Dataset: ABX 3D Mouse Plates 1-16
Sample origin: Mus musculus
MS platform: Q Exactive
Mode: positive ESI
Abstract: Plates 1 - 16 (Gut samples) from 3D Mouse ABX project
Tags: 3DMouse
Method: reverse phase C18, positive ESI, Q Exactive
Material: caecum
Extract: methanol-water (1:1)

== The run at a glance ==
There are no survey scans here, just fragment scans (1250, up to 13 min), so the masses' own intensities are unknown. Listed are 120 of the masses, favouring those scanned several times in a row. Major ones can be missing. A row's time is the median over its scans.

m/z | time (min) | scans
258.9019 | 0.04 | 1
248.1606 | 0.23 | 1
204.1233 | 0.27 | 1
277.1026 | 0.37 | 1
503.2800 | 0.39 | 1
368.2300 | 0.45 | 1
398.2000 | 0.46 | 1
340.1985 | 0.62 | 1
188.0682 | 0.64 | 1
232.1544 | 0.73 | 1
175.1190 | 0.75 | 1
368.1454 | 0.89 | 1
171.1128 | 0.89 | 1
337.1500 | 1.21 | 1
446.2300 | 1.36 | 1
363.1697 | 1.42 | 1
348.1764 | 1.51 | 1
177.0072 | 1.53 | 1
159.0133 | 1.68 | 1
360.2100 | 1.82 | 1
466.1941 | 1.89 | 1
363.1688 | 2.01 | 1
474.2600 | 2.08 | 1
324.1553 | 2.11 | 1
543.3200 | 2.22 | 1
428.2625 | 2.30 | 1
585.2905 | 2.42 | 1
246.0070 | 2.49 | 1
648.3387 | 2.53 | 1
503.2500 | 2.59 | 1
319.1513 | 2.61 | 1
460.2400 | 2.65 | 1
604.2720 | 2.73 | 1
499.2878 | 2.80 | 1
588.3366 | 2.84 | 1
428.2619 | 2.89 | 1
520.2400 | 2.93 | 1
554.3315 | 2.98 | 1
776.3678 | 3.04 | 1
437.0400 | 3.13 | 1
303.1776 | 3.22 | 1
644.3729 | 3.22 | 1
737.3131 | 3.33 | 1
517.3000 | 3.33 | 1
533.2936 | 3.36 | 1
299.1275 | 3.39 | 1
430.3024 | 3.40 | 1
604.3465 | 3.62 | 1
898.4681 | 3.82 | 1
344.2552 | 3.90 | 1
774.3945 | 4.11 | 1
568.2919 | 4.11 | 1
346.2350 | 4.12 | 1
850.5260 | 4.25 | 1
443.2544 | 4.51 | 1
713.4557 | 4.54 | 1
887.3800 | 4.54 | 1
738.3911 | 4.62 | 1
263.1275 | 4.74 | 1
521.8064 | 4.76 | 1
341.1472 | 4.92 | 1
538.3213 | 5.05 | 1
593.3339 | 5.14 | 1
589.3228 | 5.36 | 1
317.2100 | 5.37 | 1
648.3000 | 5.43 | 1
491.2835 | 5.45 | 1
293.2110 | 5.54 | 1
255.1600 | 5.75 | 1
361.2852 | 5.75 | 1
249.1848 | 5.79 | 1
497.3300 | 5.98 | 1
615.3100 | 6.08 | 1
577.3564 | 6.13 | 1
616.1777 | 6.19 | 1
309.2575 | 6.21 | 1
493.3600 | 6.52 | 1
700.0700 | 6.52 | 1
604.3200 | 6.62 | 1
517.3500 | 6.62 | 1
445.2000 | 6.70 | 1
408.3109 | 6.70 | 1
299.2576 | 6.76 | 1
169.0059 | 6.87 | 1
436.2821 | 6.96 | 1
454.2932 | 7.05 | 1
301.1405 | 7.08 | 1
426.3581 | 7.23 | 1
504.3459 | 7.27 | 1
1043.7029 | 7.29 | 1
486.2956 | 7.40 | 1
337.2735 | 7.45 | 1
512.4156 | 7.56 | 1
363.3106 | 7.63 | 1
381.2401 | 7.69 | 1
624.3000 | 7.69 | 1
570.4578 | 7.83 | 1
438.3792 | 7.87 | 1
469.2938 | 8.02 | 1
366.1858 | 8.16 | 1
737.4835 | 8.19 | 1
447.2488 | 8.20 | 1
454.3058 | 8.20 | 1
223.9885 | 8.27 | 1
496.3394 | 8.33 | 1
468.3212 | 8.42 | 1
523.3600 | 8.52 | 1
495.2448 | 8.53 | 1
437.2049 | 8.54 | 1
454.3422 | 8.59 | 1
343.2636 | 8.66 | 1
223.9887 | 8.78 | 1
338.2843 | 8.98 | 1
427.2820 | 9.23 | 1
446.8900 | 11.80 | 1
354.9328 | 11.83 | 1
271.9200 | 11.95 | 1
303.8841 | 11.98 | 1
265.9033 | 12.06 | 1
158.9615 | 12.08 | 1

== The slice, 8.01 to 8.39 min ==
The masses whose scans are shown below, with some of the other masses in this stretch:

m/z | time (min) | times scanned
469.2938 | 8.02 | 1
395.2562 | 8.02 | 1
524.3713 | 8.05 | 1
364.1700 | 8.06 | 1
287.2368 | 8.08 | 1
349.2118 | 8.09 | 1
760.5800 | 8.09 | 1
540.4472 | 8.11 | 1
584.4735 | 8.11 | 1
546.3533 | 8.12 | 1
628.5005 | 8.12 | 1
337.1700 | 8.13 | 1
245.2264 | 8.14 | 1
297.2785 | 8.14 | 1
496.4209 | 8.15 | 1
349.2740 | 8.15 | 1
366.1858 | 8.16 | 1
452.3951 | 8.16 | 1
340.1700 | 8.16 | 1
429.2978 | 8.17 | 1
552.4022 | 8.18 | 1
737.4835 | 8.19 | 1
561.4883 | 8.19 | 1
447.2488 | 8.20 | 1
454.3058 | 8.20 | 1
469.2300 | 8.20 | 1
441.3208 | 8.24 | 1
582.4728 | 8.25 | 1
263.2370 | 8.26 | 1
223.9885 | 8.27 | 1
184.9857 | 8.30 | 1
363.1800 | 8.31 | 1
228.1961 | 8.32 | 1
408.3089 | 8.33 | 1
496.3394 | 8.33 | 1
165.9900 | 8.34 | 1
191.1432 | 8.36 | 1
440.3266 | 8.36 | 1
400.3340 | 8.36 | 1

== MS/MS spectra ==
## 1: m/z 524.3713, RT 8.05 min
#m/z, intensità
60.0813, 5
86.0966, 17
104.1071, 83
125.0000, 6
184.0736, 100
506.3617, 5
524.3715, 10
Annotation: lysophosphatidylcholine; LPC 18:0; C26H54NO7P; [M+H]+.
Peaks: 524.3715: C26H55NO7P+ (precursor); 506.3617: C26H53NO6P+; 184.0736: C5H15NO4P+; 125.0000: C2H6O4P+; 104.1071: C5H14NO+; 86.0966: C5H12N+; 60.0813: C3H10N+

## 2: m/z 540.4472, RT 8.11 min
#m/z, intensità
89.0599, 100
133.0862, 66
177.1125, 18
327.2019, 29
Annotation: [M+NH4]+ of C28H58O8; a weak lead is CCCCCCCCCCCCCCOCCOCCOCCOCCOCCOCCOCCO or something close to it. (p = 0.61). Class: Organooxygen compounds.
Peaks: 327.2019: C14H31O8+

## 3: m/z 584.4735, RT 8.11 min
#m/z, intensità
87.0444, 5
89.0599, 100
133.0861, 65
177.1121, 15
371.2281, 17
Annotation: [M+NH4]+ of C30H62O9; a weak lead is CCCCCCCCCCCCCCOCCOCCOCCOCCOCCOCCOCCOCCO or something close to it. (p = 0.60).
Peaks: 371.2281: C16H35O9+; 177.1121: C8H17O4+; 133.0861: C6H13O3+; 89.0599: C4H9O2+; 87.0444: C4H7O2+

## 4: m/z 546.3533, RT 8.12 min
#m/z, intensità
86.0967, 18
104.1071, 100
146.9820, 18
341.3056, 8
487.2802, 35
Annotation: Comes out with scan 1, and together they fit one molecule, C26H54NO7P, as [M+H]+ there and [M+Na]+ here. So this ion is probably C26H54NNaO7P+.
Peaks: 487.2802: C23H45NaO7P+; 341.3056: C21H41O3+; 146.9820: C2H5NaO4P+; 104.1071: C5H14NO+; 86.0967: C5H12N+

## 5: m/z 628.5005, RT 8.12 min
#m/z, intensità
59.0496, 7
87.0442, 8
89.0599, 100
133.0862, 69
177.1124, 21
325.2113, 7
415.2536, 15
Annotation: [M+NH4]+ of C32H66O10; a weak lead is CCCCCCCCCCCCCCOCCOCCOCCOCCOCCOCCOCCOCCOCCO or something close to it. (p = 0.65).
Peaks: 415.2536: C18H39O10+; 177.1124: C8H17O4+; 133.0862: C6H13O3+; 89.0599: C4H9O2+; 87.0442: C4H7O2+; 59.0496: C3H7O+

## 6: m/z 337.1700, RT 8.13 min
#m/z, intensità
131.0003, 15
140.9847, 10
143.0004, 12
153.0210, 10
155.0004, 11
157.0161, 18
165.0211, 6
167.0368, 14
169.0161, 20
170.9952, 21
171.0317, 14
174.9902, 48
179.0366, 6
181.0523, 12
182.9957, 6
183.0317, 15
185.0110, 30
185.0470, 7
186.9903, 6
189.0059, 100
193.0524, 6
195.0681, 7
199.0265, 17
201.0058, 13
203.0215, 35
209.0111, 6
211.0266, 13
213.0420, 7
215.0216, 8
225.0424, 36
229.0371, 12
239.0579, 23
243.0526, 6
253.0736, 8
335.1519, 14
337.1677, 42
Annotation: Probably not a sample metabolite as such: nickel adduct ion, NiC15H35O2S+. (p = 0.66)

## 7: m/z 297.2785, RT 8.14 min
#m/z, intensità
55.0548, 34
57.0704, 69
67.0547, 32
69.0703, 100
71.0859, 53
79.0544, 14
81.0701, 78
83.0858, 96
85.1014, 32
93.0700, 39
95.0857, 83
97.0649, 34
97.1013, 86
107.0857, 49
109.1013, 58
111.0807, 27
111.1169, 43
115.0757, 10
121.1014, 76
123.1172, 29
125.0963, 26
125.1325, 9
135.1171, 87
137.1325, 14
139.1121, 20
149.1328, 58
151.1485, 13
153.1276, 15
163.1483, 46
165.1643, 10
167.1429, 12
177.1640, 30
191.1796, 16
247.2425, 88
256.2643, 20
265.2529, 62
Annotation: A weak lead: FA 18:1 methyl ester, C19H36O2, [M+H]+. (p = 0.65).
Peaks: 265.2529: C18H33O+; 247.2425: C18H31+; 167.1429: C11H19O+; 165.1643: C12H21+; 163.1483: C12H19+; 153.1276: C10H17O+; 151.1485: C11H19+; 149.1328: C11H17+; 139.1121: C9H15O+; 137.1325: C10H17+; 135.1171: C10H15+; 125.1325: C9H17+; 125.0963: C8H13O+; 123.1172: C9H15+; 121.1014: C9H13+; 115.0757: C6H11O2+; 111.1169: C8H15+; 111.0807: C7H11O+; 109.1013: C8H13+; 107.0857: C8H11+; 97.1013: C7H13+; 97.0649: C6H9O+; 95.0857: C7H11+; 93.0700: C7H9+; 85.1014: C6H13+; 83.0858: C6H11+; 81.0701: C6H9+; 79.0544: C6H7+; 71.0859: C5H11+; 69.0703: C5H9+; 67.0547: C5H7+; 57.0704: C4H9+; 55.0548: C4H7+

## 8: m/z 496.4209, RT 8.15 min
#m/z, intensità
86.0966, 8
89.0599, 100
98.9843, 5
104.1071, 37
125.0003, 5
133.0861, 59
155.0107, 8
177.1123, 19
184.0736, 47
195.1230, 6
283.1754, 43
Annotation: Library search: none. No formula scored well. Fragments with one fitting formula: 133.0861 C6H13O3+, 104.1071 C5H14NO+, 89.0599 C4H9O2+, 86.0966 C5H12N+. Often a marker: 133.0861 (polyethylene glycol unit), 104.1071 (choline), 89.0599 (polyethylene glycol unit); isomers are possible.

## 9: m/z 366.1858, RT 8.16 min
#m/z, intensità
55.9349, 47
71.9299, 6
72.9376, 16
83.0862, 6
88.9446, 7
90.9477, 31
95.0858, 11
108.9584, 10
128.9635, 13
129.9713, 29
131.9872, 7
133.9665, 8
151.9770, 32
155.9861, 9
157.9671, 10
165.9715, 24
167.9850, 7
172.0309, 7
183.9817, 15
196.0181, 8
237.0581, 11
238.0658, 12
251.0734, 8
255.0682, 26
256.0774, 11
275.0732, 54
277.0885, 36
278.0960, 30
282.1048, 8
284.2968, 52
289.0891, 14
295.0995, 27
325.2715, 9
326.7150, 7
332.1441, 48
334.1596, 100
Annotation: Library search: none. No formula scored well. Neutral losses: CH4O to 334.1596. Fragments with one fitting formula: 95.0858 C7H11+.

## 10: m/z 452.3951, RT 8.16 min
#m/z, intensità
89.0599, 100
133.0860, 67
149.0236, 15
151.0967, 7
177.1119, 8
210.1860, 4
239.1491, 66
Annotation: [M+NH4]+ of C24H50O6; probably CCCCCCCCCCCCCCOCCOCCOCCOCCOCCO or a near isomer. (p = 0.74). Class: Organooxygen compounds.
Peaks: 239.1491: C10H23O6+; 210.1860: C13H24NO+; 151.0967: C6H15O4+

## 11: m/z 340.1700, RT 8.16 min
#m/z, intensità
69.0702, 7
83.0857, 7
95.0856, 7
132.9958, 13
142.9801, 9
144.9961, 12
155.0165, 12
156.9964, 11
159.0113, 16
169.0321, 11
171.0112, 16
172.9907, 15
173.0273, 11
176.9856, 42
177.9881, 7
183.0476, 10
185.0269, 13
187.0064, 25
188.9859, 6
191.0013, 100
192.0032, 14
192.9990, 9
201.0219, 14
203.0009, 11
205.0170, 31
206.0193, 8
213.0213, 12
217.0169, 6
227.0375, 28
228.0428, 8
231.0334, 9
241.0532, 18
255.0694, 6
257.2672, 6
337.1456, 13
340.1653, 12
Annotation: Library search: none. No formula scored well. Fragments with one fitting formula: 95.0856 C7H11+, 83.0857 C6H11+, 69.0702 C5H9+.

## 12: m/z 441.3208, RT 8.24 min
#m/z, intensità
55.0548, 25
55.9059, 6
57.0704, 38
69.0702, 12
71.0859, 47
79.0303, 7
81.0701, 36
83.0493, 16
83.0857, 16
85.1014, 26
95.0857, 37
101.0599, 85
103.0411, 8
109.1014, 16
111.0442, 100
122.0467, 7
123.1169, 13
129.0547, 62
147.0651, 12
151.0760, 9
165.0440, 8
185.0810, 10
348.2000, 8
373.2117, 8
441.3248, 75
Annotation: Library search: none. Tentative formulas, best first: C25H45O6+, score 0.86. The first would be C25H44O6 as [M+H]+. If C25H45O6+: fragment formulas: 185.0810 C9H13O4+, 151.0760 C9H11O2+, 147.0651 C6H11O4+, 129.0547 C6H9O3+, 123.1169 C9H15+, 111.0442 C6H7O2+, 109.1014 C8H13+, 101.0599 C5H9O2+, 95.0857 C7H11+, 85.1014 C6H13+, 83.0857 C6H11+, 83.0493 C5H7O+, 81.0701 C6H9+, 71.0859 C5H11+, 69.0702 C5H9+, 57.0704 C4H9+, 55.0548 C4H7+.

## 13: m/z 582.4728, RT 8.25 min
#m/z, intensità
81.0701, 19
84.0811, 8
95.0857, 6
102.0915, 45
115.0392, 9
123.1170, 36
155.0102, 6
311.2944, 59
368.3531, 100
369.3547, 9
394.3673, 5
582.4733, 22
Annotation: The ion is C34H64NO6+. (p = 0.93).
Peaks: 582.4733: C34H64NO6+ (precursor); 394.3673: C25H48NO2+; 368.3531: C23H46NO2+; 311.2944: C20H39O2+; 123.1170: C9H15+; 115.0392: C5H7O3+; 102.0915: C5H12NO+; 95.0857: C7H11+; 84.0811: C5H10N+; 81.0701: C6H9+

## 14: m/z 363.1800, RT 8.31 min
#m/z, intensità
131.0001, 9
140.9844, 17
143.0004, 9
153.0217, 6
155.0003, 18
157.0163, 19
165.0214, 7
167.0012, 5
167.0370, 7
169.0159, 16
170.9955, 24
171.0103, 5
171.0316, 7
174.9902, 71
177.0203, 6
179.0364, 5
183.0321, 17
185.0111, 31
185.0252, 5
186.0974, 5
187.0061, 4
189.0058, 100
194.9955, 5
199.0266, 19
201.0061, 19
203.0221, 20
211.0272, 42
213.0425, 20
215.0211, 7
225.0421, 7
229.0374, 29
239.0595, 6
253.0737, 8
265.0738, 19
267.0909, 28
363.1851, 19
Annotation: Likely metal adduct ion. (p = 0.86)

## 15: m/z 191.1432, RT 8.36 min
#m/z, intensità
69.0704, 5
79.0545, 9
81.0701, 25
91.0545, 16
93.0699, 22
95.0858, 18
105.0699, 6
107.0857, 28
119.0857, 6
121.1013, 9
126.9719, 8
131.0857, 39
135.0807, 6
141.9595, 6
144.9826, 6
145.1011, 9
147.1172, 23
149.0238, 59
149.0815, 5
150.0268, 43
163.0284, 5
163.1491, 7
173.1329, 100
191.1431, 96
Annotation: The ion is C13H19O+. (p = 1.00).
Peaks: 191.1431: C13H19O+ (precursor); 173.1329: C13H17+; 163.1491: C12H19+; 147.1172: C11H15+; 145.1011: C11H13+; 135.0807: C9H11O+; 131.0857: C10H11+; 121.1013: C9H13+; 119.0857: C9H11+; 107.0857: C8H11+; 105.0699: C8H9+; 95.0858: C7H11+; 93.0699: C7H9+; 91.0545: C7H7+; 81.0701: C6H9+; 79.0545: C6H7+; 69.0704: C5H9+

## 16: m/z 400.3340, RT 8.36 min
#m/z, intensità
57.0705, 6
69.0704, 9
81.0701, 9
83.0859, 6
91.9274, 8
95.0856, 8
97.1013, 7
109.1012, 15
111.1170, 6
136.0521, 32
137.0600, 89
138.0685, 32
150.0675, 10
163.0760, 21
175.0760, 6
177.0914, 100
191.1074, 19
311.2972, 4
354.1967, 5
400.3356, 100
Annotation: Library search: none. No formula scored well. Fragments with one fitting formula: 137.0600 C8H9O2+, 111.1170 C8H15+, 109.1012 C8H13+, 97.1013 C7H13+, 95.0856 C7H11+, 83.0859 C6H11+, 81.0701 C6H9+, 69.0704 C5H9+.

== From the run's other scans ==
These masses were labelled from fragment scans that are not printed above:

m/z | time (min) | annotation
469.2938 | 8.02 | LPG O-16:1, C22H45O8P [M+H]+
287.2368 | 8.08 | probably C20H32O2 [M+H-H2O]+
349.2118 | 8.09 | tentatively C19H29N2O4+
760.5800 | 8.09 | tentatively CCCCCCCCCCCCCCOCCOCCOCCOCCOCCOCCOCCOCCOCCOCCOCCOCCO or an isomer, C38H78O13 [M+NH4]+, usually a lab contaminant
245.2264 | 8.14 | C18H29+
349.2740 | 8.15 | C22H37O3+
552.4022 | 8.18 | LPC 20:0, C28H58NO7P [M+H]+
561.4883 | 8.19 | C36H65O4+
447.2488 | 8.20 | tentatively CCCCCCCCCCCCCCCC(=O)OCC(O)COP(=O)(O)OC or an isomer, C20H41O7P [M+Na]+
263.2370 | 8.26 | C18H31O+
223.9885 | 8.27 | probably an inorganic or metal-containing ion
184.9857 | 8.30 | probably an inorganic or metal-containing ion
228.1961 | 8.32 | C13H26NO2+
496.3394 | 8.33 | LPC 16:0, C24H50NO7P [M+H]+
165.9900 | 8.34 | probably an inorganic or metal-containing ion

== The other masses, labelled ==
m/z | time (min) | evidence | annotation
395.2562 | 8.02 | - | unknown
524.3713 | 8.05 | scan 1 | LPC 18:0, C26H54NO7P [M+H]+
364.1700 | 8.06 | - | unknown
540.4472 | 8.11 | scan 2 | tentatively CCCCCCCCCCCCCCOCCOCCOCCOCCOCCOCCOCCO or an isomer, C28H58O8 [M+NH4]+, usually a lab contaminant
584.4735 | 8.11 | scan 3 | tentatively CCCCCCCCCCCCCCOCCOCCOCCOCCOCCOCCOCCOCCO or an isomer, C30H62O9 [M+NH4]+, usually a lab contaminant
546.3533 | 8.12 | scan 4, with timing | probably [M+Na]+ of the molecule that gives 524.3713 (LPC 18:0)
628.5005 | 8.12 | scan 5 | tentatively CCCCCCCCCCCCCCOCCOCCOCCOCCOCCOCCOCCOCCOCCO or an isomer, C32H66O10 [M+NH4]+, usually a lab contaminant
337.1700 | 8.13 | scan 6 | probably a nickel adduct ion
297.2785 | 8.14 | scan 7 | tentatively FA 18:1 methyl ester, C19H36O2 [M+H]+
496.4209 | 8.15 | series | likely an ethoxylated polymer, one of a series with steps of C2H4O
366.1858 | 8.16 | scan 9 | unknown
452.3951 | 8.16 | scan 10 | likely CCCCCCCCCCCCCCOCCOCCOCCOCCOCCO or an isomer, C24H50O6 [M+NH4]+, usually a lab contaminant
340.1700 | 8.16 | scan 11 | unknown
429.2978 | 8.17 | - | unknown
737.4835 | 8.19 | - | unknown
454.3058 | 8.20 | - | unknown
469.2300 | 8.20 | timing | probably [M+2Na-H]+ of the molecule that gives 447.2488 (tentatively CCCCCCCCCCCCCCCC(=O)OCC(O)COP(=O)(O)OC or an isomer)
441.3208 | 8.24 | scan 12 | unknown
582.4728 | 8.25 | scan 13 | C34H64NO6+
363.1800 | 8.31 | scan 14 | probably a metal adduct ion
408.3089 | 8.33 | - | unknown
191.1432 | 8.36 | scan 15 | C13H19O+
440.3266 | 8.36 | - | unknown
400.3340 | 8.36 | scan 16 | unknown

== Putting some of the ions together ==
- At 8.05 min, 2 masses probably come from one molecule, LPC 18:0 (C26H54NO7P): 524.3713 [M+H]+ and 546.3533 [M+Na]+.
- At 8.20 min, 2 masses probably come from one molecule, tentatively CCCCCCCCCCCCCCCC(=O)OCC(O)COP(=O)(O)OC or an isomer (C20H41O7P): 447.2488 [M+Na]+ and 469.2300 [M+2Na-H]+.